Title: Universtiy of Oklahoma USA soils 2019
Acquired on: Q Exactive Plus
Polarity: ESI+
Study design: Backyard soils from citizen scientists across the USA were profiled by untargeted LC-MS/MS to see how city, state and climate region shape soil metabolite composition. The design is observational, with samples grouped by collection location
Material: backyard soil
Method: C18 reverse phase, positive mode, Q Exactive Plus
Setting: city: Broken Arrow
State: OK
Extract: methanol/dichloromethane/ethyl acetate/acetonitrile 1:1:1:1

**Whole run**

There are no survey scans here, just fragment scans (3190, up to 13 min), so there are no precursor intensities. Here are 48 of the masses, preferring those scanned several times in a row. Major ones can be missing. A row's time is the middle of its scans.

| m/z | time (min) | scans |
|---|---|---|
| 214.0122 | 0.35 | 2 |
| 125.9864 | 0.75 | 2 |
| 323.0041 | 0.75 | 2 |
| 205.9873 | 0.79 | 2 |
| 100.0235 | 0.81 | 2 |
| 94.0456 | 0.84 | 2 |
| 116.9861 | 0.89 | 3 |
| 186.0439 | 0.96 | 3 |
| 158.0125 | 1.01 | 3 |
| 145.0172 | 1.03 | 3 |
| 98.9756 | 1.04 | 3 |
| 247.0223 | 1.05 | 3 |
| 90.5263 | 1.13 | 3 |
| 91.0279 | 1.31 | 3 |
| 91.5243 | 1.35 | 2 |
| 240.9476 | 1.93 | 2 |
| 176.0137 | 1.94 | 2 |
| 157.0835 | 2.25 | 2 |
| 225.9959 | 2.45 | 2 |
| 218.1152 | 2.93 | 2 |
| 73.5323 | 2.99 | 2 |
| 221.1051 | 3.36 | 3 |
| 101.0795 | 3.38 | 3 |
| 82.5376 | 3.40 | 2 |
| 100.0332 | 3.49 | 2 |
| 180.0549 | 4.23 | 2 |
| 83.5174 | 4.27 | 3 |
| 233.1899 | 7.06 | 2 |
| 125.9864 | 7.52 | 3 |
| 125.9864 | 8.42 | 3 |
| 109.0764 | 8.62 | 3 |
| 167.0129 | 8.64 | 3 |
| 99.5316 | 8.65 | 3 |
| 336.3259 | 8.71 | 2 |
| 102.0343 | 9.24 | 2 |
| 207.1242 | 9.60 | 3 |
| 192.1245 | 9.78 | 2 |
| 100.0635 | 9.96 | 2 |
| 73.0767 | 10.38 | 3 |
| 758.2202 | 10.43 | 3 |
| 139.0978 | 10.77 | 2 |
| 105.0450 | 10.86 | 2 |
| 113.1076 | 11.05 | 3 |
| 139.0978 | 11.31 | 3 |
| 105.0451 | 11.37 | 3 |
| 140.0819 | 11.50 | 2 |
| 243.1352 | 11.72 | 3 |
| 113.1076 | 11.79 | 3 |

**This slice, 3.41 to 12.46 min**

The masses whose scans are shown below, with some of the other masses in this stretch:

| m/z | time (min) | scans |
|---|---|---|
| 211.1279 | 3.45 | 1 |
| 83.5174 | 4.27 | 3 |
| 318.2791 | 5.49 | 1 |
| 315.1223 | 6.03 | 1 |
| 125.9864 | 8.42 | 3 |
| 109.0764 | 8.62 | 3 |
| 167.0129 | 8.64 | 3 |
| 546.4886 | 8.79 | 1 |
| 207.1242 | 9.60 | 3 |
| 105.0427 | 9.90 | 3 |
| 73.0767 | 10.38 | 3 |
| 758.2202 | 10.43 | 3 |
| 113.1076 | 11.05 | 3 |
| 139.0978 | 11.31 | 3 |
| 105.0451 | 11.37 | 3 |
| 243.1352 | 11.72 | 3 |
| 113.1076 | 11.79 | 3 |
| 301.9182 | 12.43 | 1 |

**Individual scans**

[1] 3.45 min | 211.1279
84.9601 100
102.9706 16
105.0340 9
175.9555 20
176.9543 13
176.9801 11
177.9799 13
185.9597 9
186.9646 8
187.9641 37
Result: Reads as inorganic or metal-containing ion. (p = 0.80)

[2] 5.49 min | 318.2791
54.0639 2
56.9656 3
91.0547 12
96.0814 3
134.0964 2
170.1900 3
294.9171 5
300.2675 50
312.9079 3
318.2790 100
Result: Ion formula C21H36NO+; adduct and structure open. This scan alone may not settle the call.

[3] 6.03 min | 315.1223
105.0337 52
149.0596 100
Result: Likely Diethylene glycol dibenzoate, O=C(OCCOCCOC(=O)c1ccccc1)c1ccccc1 (C18H18O5, [M+H]+). (p = 0.85).
Ranked candidates for C18H18O5 [M+H]+:
- Diethylene glycol dibenzoate, O=C(OCCOCCOC(=O)c1ccccc1)c1ccccc1 (0.85)
- other (0.15)
Fragment ions:
- 105.0337: C7H5O+ benzoyl
- 149.0596: C9H9O2+ (*CCOC(=O)c1ccccc1)

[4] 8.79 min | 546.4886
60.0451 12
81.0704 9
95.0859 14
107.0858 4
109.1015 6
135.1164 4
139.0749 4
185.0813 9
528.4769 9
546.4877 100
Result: Tentative composition C35H64NO3+. (p = 0.68).
Fragment ions:
- 60.0451: C2H6NO+
- 81.0704: C6H9+
- 95.0859: C7H11+
- 107.0858: C8H11+
- 109.1015: C8H13+
- 135.1164: C10H15+
- 139.0749: C8H11O2+
- 528.4769: C35H62NO2+ (H2O lost)
- 546.4877: precursor

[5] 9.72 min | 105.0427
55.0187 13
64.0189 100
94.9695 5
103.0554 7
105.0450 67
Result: Tentative composition C6H5N2+. (p = 0.85).
Fragment ions:
- 64.0189: C4H2N+ (C2H3N lost)
- 105.0450: precursor

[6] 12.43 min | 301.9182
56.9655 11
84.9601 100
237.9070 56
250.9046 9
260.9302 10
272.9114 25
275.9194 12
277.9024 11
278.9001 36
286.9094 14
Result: Reads as inorganic or metal-containing ion. (p = 0.65)

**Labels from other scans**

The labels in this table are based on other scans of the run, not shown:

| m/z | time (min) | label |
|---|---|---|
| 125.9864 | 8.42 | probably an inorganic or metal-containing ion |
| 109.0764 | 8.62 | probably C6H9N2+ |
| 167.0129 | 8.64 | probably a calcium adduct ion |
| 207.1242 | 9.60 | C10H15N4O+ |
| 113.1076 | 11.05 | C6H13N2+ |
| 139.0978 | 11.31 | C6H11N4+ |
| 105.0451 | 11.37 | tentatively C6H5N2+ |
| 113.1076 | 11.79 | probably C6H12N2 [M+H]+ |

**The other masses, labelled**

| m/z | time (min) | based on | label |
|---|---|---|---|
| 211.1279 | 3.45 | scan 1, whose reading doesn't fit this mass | unknown |
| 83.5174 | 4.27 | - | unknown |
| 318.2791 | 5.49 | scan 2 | probably C21H36NO+ |
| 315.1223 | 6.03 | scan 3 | likely Diethylene glycol dibenzoate, C18H18O5 [M+H]+, usually a lab contaminant |
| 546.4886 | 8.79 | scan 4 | tentatively C35H64NO3+ |
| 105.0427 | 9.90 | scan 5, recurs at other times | tentatively C6H5N2+ (perhaps background, or a peak's tail) |
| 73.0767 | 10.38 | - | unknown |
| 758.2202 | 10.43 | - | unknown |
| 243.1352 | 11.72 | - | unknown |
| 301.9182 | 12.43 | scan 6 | probably an inorganic or metal-containing ion |